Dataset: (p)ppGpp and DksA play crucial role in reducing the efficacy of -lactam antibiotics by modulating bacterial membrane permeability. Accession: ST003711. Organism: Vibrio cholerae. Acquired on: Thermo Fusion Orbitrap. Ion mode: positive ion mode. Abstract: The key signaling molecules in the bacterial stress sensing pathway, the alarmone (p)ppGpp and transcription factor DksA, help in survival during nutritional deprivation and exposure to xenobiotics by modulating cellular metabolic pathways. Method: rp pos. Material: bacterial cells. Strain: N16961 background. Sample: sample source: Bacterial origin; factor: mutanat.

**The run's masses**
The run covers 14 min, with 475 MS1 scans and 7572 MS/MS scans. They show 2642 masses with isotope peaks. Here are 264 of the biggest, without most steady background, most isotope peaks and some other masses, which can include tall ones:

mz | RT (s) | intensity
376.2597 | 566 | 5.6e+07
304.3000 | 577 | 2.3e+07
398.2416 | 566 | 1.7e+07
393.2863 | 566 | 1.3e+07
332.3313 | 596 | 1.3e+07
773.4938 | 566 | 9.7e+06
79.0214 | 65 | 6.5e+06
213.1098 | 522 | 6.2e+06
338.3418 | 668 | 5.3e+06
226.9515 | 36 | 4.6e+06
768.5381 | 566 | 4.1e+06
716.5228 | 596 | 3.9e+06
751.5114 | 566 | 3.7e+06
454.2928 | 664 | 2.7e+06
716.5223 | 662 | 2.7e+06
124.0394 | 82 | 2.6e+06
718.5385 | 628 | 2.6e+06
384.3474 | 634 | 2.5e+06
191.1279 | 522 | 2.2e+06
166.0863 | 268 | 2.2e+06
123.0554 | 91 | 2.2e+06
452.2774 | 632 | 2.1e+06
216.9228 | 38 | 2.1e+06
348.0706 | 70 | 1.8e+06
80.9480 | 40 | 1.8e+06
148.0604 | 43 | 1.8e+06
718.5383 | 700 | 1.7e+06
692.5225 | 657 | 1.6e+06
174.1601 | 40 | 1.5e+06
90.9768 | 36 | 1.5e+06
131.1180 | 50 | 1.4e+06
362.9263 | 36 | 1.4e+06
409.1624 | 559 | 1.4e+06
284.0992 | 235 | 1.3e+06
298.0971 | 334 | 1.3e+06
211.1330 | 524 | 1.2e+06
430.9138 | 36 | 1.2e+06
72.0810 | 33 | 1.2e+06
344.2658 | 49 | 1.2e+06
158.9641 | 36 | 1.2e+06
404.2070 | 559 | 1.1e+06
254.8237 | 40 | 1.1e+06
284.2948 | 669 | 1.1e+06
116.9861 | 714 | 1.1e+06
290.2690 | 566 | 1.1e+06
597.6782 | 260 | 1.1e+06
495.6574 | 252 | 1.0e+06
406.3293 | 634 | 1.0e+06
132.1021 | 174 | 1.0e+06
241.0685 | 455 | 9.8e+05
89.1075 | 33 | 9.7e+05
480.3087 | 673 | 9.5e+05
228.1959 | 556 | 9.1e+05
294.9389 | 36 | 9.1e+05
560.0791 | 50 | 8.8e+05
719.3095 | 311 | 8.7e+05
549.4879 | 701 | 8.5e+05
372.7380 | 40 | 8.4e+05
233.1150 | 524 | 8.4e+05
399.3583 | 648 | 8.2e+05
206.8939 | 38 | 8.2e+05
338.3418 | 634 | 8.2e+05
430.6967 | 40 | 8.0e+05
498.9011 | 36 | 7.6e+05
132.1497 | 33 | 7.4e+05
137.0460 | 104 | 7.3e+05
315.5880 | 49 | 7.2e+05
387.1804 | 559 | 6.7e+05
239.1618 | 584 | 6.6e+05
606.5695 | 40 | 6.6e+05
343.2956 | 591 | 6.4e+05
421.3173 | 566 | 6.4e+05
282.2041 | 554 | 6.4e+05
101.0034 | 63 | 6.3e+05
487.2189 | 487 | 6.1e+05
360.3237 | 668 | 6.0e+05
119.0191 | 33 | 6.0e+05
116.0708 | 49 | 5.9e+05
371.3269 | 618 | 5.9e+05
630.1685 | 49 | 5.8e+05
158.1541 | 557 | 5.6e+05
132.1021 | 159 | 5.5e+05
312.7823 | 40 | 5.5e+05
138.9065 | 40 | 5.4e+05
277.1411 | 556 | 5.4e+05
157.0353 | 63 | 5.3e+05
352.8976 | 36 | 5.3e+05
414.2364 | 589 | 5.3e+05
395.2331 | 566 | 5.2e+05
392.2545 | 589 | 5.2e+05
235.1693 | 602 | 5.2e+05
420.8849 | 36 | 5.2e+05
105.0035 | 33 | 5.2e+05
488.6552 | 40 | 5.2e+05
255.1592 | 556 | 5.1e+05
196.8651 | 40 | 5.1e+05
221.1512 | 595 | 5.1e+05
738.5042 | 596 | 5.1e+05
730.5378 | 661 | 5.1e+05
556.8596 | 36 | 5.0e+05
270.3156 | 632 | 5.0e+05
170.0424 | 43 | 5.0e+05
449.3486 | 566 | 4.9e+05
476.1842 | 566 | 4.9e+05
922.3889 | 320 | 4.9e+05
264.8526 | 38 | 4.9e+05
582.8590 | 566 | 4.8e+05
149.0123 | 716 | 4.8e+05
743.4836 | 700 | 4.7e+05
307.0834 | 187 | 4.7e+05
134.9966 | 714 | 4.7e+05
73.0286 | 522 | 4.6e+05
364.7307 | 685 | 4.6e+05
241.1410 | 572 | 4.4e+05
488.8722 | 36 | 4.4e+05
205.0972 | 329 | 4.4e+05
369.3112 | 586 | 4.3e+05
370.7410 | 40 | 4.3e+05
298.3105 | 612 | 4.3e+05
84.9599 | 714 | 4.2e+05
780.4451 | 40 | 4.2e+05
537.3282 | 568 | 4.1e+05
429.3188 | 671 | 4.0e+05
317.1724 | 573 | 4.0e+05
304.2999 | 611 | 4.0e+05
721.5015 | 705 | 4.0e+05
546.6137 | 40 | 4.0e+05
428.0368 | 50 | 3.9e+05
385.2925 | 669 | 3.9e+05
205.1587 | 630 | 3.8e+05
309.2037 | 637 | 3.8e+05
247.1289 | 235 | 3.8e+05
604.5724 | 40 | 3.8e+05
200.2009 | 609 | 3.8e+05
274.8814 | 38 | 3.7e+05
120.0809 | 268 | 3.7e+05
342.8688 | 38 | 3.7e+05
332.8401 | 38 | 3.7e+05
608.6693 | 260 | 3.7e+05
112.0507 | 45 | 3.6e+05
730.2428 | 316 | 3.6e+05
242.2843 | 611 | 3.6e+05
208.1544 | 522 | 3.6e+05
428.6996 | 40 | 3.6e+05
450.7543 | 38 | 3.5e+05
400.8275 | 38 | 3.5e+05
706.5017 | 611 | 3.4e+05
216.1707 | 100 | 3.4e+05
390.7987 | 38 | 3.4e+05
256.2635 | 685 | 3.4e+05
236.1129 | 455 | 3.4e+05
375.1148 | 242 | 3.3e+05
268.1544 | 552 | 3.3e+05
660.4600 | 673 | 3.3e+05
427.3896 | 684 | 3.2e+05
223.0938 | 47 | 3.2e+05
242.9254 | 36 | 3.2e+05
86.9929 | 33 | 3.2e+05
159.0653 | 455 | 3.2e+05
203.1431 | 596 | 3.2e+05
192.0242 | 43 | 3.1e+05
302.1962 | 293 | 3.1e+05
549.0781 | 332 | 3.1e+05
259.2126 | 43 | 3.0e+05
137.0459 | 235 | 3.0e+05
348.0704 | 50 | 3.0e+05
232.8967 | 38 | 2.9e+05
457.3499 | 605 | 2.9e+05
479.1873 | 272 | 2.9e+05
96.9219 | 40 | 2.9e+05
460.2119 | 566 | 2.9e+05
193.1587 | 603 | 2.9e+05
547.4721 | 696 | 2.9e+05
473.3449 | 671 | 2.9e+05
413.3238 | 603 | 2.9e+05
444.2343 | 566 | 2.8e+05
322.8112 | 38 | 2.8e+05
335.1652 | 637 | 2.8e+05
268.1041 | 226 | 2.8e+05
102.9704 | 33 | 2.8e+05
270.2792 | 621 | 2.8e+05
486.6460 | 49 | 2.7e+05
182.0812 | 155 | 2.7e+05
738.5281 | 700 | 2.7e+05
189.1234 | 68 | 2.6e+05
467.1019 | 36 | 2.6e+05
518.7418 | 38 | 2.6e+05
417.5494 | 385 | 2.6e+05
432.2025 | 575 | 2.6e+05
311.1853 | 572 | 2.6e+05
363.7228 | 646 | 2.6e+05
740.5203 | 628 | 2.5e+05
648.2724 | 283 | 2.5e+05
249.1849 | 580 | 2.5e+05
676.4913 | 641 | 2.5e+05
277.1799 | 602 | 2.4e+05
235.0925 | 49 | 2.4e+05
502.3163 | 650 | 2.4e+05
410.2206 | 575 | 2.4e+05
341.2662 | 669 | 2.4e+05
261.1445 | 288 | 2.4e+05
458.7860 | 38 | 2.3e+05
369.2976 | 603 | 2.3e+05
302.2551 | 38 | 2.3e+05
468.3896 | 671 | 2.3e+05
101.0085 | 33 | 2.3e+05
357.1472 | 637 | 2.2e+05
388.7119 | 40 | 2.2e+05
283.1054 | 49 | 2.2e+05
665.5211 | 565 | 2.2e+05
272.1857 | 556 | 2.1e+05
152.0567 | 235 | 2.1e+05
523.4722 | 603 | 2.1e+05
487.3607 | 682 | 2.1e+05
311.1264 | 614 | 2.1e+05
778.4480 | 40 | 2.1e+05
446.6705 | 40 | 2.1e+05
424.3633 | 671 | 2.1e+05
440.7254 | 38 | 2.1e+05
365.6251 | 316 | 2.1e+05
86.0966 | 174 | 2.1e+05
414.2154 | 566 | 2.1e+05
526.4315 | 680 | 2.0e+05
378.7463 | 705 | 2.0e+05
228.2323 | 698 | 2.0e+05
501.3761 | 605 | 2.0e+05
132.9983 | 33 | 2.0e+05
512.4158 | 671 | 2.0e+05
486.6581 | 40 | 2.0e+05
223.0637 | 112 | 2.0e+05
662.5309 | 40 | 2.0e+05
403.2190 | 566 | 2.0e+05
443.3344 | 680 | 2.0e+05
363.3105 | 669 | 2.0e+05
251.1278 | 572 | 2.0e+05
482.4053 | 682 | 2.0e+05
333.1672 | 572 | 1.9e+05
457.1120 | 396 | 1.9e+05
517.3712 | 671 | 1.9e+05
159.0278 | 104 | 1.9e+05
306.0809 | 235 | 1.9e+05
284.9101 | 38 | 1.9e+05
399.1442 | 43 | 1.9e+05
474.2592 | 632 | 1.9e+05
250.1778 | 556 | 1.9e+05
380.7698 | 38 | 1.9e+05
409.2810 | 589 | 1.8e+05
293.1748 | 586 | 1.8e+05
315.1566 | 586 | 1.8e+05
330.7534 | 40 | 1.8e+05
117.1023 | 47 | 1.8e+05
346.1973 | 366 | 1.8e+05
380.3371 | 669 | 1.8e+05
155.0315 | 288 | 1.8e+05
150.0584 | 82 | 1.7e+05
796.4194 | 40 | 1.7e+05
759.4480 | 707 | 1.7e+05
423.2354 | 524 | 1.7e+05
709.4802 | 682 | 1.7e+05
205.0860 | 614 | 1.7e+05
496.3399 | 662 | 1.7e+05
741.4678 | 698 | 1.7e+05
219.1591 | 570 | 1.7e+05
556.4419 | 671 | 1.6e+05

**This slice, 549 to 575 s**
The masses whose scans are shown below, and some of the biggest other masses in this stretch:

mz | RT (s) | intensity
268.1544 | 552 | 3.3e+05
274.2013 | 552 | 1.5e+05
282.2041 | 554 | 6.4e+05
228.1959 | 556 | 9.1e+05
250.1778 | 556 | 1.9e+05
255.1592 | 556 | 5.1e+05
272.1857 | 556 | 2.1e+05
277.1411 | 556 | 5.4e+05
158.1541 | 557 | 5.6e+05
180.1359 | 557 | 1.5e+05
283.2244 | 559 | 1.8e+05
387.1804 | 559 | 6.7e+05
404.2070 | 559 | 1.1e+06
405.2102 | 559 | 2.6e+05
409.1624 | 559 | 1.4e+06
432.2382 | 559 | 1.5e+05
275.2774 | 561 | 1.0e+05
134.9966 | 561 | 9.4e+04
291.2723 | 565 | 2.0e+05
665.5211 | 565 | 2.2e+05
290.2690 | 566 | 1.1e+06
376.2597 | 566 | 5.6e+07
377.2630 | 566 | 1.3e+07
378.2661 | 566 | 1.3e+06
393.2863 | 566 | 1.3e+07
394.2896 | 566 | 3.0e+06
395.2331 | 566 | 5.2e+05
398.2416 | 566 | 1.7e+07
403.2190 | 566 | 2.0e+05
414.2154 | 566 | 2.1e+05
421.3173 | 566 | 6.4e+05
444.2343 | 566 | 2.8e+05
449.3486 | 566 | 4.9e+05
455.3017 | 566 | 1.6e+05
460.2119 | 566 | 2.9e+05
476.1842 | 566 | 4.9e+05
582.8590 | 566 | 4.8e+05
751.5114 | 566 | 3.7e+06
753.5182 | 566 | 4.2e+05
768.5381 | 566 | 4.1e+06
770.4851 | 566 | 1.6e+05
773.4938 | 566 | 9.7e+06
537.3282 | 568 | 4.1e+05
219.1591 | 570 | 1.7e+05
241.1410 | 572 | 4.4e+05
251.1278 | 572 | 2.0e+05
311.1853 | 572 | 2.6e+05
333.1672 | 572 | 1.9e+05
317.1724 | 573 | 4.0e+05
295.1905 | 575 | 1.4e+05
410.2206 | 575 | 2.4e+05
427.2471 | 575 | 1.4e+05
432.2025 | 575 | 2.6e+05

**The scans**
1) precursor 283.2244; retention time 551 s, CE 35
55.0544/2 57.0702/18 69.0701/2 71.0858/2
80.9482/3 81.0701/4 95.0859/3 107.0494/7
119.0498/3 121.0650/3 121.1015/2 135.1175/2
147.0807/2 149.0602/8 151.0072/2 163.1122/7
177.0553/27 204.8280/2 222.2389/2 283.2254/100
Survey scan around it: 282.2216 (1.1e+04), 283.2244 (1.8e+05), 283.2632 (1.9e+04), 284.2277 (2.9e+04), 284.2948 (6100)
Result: Ion formula C15H32NaO3+; adduct and structure open. This ion alone may not settle the call.

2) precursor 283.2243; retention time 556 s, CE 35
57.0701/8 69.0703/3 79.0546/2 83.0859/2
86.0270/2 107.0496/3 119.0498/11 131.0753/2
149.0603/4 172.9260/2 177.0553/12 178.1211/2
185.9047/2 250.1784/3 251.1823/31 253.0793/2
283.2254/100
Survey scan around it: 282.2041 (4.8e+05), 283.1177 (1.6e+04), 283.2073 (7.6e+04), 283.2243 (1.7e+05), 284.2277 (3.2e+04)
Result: Ion formula C15H32NaO3+; adduct and structure open. This ion alone may not settle the call.

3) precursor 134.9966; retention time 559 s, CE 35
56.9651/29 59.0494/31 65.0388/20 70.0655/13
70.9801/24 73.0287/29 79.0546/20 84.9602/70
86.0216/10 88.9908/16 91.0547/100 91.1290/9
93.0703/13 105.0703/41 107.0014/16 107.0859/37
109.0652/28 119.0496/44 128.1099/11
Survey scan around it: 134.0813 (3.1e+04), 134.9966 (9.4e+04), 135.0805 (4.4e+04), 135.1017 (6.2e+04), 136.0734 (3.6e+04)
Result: Reads as metal adduct ion. A better scan would help confirm this. The spectrum may be mixed.

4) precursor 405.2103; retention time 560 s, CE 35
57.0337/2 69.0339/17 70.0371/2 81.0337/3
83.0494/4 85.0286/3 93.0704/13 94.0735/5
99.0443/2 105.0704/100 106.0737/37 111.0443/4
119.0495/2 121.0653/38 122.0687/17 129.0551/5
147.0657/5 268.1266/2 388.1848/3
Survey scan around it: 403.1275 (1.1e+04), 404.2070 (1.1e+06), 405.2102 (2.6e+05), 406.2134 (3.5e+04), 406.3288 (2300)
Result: C22H30NO6+; most likely C22H26O6 as [M+NH4]+. No structure assigned. What was isolated is the M+1 isotope of that ion.

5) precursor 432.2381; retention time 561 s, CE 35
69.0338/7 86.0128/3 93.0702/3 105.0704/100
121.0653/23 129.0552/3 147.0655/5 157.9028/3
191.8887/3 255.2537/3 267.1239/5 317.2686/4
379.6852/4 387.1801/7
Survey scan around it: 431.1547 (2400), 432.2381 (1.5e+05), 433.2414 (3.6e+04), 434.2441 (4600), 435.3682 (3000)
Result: Ion formula probably C24H34NO6+.
Fragment ions: 267.1239: C14H19O5+; 147.0655: C6H11O4+; 121.0653: C8H9O+; 105.0704: C8H9+; 69.0338: C4H5O+

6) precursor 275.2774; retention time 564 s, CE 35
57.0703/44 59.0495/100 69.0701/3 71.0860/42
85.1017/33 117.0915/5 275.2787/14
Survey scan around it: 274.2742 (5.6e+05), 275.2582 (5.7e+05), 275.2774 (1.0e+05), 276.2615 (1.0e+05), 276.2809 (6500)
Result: Ion formula C16H36NO2+; adduct and structure open. What was isolated is the M+1 isotope of that ion. The spectrum may be mixed.

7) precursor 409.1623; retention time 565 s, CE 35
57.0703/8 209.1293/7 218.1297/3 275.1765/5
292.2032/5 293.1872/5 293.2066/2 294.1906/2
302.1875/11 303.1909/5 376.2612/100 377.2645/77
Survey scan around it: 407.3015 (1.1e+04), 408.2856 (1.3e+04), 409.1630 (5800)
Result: Ion formula C22H26NaO6+; adduct and structure open. This ion alone may not settle the call. Much of the strong signal is not assigned to this ion.

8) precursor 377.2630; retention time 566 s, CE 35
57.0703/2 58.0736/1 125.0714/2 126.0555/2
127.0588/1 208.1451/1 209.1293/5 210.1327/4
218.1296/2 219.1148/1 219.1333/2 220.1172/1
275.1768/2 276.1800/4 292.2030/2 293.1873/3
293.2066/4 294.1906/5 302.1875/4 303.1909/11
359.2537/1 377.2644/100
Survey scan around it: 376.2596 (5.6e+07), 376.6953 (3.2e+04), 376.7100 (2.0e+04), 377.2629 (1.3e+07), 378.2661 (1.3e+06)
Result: Ion formula C21H34N3O3+; adduct and structure open. What was isolated is the M+1 isotope of that ion.

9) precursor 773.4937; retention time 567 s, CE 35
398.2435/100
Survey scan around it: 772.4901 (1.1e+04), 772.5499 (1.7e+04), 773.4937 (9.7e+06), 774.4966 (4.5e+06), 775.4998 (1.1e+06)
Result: Tentatively CC(C)(C)C(=O)Nc1cc(NC(=O)C(C)(C)C)cc(NC(=O)C(C)(C)C)c1 (C21H33N3O3, [2M+Na]+). Class: Benzene and substituted derivatives. This ion alone may not settle the call.
Fragment ions: 398.2435: C21H33N3NaO3+

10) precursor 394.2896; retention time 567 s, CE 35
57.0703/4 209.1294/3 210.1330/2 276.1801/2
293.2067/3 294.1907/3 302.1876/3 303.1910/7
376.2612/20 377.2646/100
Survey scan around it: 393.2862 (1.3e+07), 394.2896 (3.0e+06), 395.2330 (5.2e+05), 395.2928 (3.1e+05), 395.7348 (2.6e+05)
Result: Ion formula probably C21H37N4O3+. What was isolated is the M+1 isotope of that ion.

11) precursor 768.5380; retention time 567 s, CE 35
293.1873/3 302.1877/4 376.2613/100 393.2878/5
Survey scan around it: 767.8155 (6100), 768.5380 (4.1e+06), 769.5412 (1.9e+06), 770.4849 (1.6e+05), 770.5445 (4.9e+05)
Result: Appears at about the same time as scan 9, and the two masses fit one molecule, C21H33N3O3, as [2M+Na]+ there and [2M+NH4]+ here. Tentatively CC(C)(C)C(=O)Nc1cc(NC(=O)C(C)(C)C)cc(NC(=O)C(C)(C)C)c1 (C21H33N3O3, [2M+NH4]+). Class: Benzene and substituted derivatives. This ion alone may not settle the call.
Fragment ions: 393.2878: C21H37N4O3+; 376.2613: C21H34N3O3+; 302.1877: C17H24N3O2+

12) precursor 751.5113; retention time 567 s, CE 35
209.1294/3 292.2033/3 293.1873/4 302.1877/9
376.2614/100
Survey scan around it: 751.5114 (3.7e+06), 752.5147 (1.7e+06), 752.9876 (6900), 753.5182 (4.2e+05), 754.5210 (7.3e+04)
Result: Appears at about the same time as scan 9, and together they fit one molecule, C21H33N3O3, as [2M+Na]+ there and [2M+H]+ here. So this ion is probably C42H67N6O6+.
Fragment ions: 376.2614: C21H34N3O3+; 302.1877: C17H24N3O2+; 293.1873: C16H25N2O3+

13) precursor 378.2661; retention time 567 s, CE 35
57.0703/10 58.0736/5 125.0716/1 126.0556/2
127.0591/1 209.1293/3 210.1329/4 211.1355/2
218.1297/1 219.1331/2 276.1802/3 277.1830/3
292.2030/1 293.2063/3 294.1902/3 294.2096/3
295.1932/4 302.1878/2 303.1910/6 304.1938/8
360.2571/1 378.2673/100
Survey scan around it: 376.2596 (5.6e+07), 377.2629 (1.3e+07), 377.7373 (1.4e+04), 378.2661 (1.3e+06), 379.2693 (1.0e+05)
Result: Ion formula probably C21H34N3O3+. What was isolated is the M+2 isotope of that ion.

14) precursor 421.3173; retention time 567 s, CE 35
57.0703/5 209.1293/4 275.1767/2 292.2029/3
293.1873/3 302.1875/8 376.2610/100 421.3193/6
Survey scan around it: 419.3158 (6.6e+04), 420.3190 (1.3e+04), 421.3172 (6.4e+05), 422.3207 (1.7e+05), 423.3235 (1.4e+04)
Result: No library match. Ranked ion formulas (unconfirmed): C23H41N4O3+, score 0.88. Top candidate: [M+H]+ of C23H40N4O3. If C23H41N4O3+: fragment formulas: 376.2610 C21H34N3O3+, 209.1293 C11H17N2O2+, 57.0703 C4H9+. Losses from the precursor: C2H7N to 376.2610.

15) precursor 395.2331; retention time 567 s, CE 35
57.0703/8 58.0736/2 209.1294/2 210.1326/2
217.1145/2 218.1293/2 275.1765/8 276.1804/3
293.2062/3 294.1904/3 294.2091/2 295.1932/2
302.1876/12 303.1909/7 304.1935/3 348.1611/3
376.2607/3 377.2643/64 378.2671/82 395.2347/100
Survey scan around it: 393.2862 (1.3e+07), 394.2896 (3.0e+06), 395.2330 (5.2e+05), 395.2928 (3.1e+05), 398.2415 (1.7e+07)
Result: Reads as multiply charged ion. This ion alone may not settle the call. The spectrum may be mixed.

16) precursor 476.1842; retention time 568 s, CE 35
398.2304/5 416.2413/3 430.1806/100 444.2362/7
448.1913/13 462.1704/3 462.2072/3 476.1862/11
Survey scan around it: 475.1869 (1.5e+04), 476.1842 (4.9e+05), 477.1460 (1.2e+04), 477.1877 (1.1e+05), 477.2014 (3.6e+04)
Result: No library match. Formula: undetermined. Losses from the precursor: CO to 448.1913, CH2O2 to 430.1806.

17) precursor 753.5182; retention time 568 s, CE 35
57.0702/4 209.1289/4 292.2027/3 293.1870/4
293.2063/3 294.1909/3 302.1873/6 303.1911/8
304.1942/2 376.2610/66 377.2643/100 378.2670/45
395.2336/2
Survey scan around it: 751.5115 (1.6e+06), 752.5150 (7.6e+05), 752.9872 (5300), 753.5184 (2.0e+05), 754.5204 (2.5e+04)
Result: Ion formula probably C42H67N6O6+. What was isolated is the M+2 isotope of that ion.

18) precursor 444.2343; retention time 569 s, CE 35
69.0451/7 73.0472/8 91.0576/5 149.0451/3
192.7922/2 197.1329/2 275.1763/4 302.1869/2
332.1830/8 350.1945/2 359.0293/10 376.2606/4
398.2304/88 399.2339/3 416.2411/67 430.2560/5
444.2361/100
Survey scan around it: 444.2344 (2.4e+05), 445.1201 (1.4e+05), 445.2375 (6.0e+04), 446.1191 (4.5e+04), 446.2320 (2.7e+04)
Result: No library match. Ranked ion formulas (unconfirmed): C20H34N3O8+, score 0.87. Top candidate: [M+H]+ of C20H33N3O8. If C20H34N3O8+: assigned product ions: 416.2411 C19H34N3O7+, 398.2304 C19H32N3O6+, 332.1830 C14H26N3O6+, 69.0451 C3H5N2+. Losses from the precursor: CO to 416.2411, CH2O2 to 398.2304.

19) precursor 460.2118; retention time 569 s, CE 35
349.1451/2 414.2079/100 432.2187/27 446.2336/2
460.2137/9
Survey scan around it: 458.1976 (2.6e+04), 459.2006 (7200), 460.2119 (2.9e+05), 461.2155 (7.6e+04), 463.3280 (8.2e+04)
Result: Ion formula probably C28H30NO5+. A better scan would help confirm this.
Fragment ions: 460.2137: C28H30NO5+ precursor; 432.2187: C27H30NO4+ loss of CO; 414.2079: C27H28NO3+ loss of CH2O2

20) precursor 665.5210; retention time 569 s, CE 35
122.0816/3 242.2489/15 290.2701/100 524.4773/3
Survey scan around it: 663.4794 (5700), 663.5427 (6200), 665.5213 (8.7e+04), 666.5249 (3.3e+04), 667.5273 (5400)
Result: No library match. Ranked ion formulas (unconfirmed): C37H69N4O6+, score 0.15.

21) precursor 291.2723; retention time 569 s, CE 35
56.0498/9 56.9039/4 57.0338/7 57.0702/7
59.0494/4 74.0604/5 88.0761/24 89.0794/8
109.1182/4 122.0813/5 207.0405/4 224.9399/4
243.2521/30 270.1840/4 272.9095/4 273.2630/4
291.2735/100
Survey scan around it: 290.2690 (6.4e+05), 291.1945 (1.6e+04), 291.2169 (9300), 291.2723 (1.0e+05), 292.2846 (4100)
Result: Ion formula C16H36NO3+; adduct and structure open. What was isolated is the M+1 isotope of that ion.

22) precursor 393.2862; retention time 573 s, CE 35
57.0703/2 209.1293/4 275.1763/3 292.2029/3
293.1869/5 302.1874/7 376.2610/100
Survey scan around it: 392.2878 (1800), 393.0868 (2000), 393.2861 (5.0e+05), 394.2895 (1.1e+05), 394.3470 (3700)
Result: Appears at about the same time as scan 9, and together they fit one molecule, C21H33N3O3, as [2M+Na]+ there and [M+NH4]+ here. Tentatively CC(C)(C)C(=O)Nc1cc(NC(=O)C(C)(C)C)cc(NC(=O)C(C)(C)C)c1 (C21H33N3O3, [M+NH4]+). Class: Benzene and substituted derivatives.
Fragment ions: 376.2610: C21H34N3O3+ loss of NH3; 293.1869: C16H25N2O3+; 209.1293: C11H17N2O2+
Possible structures for C21H33N3O3 [M+NH4]+ (probability): 0.66 CC(C)(C)C(=O)Nc1cc(NC(=O)C(C)(C)C)cc(NC(=O)C(C)(C)C)c1; 0.05 N-[3,5-bis(2-methylbutanoylamino)phenyl]-2-methylbutanamide, CCC(C)C(=O)Nc1cc(NC(=O)C(C)CC)cc(NC(=O)C(C)CC)c1; 0.29 not listed

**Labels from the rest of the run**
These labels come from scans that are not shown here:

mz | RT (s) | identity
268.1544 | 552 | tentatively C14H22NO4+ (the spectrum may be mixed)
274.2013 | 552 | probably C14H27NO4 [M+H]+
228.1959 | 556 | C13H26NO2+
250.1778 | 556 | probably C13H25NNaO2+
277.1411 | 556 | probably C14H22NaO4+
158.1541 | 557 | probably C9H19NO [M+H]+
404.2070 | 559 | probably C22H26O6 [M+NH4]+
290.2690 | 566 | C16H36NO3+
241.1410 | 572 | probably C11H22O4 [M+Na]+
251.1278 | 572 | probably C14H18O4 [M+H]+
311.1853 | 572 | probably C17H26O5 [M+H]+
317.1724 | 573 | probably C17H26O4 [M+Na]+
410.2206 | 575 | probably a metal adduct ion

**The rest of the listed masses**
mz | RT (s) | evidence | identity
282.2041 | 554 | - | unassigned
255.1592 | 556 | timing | probably [M+H]+ of the molecule that gives 277.1411 (C14H22O4)
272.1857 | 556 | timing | probably [M+NH4]+ of the molecule that gives 277.1411 (C14H22O4)
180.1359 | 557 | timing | probably [M+Na]+ of the molecule that gives 158.1541 (C9H19NO)
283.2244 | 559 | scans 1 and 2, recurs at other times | probably C15H32NaO3+ (perhaps background, or a peak's tail)
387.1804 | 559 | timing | probably [M+H]+ of the molecule that gives 404.2070 (C22H26O6)
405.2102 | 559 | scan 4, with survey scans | probably an isotope peak of 404.2070
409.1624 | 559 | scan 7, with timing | probably [M+Na]+ of the molecule that gives 404.2070 (C22H26O6)
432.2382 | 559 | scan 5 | tentatively C24H34NO6+
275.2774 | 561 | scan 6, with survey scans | probably an isotope peak of 274.2742
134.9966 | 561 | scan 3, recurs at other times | probably a metal adduct ion (perhaps background, or a peak's tail)
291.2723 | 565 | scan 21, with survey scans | probably an isotope peak of 290.2690
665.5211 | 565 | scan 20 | unassigned
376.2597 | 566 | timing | probably [M+H]+ of the molecule that gives 393.2863 (C21H33N3O3), usually a lab contaminant
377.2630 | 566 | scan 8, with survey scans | probably an isotope peak of 376.2597
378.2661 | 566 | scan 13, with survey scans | probably an isotope peak of 376.2597
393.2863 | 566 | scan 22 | tentatively CC(C)(C)C(=O)Nc1cc(NC(=O)C(C)(C)C)cc(NC(=O)C(C)(C)C)c1, C21H33N3O3 [M+NH4]+, usually a lab contaminant
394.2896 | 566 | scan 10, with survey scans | probably an isotope peak of 393.2863
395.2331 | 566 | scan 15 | probably a multiply charged ion
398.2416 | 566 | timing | probably [M+Na]+ of the molecule that gives 393.2863 (C21H33N3O3), usually a lab contaminant
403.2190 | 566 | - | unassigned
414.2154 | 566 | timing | probably [M+K]+ of the molecule that gives 393.2863 (C21H33N3O3), usually a lab contaminant
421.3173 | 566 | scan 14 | unassigned
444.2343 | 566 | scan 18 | unassigned
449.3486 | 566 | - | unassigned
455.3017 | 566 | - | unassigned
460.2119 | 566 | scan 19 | tentatively C28H30NO5+
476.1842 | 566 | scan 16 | unassigned
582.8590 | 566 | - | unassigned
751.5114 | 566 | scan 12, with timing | probably [2M+H]+ of the molecule that gives 393.2863 (C21H33N3O3), usually a lab contaminant
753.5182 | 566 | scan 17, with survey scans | probably an isotope peak of 751.5114
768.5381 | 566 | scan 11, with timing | probably [2M+NH4]+ of the molecule that gives 393.2863 (C21H33N3O3), usually a lab contaminant
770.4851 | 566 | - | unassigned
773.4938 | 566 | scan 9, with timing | probably [2M+Na]+ of the molecule that gives 393.2863 (C21H33N3O3), usually a lab contaminant
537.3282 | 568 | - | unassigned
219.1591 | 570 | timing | probably [M+H]+ of the molecule that gives 241.1410 (C11H22O4)
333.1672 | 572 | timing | probably [M+Na]+ of the molecule that gives 311.1853 (C17H26O5)
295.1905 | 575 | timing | probably [M+H]+ of the molecule that gives 317.1724 (C17H26O4)
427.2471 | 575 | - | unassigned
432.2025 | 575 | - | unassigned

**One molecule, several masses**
- At 556 s, 3 masses probably come from one molecule, C14H22O4: 277.1411 [M+Na]+, 255.1592 [M+H]+ and 272.1857 [M+NH4]+.
- At 557 s, 2 masses probably come from one molecule, C9H19NO: 158.1541 [M+H]+ and 180.1359 [M+Na]+.
- At 559 s, 3 masses probably come from one molecule, C22H26O6: 404.2070 [M+NH4]+, 387.1804 [M+H]+ and 409.1624 [M+Na]+.
- At 566 s, 7 masses probably come from one molecule, tentatively CC(C)(C)C(=O)Nc1cc(NC(=O)C(C)(C)C)cc(NC(=O)C(C)(C)C)c1 (C21H33N3O3), usually a lab contaminant: 393.2863 [M+NH4]+, 376.2597 [M+H]+, 398.2416 [M+Na]+, 414.2154 [M+K]+, 751.5114 [2M+H]+, 773.4938 [2M+Na]+ and 768.5381 [2M+NH4]+.
- At 572 s, 2 masses probably come from one molecule, C11H22O4: 241.1410 [M+Na]+ and 219.1591 [M+H]+.
- At 572 s, 2 masses probably come from one molecule, C17H26O5: 311.1853 [M+H]+ and 333.1672 [M+Na]+.
- At 573 s, 2 masses probably come from one molecule, C17H26O4: 317.1724 [M+Na]+ and 295.1905 [M+H]+.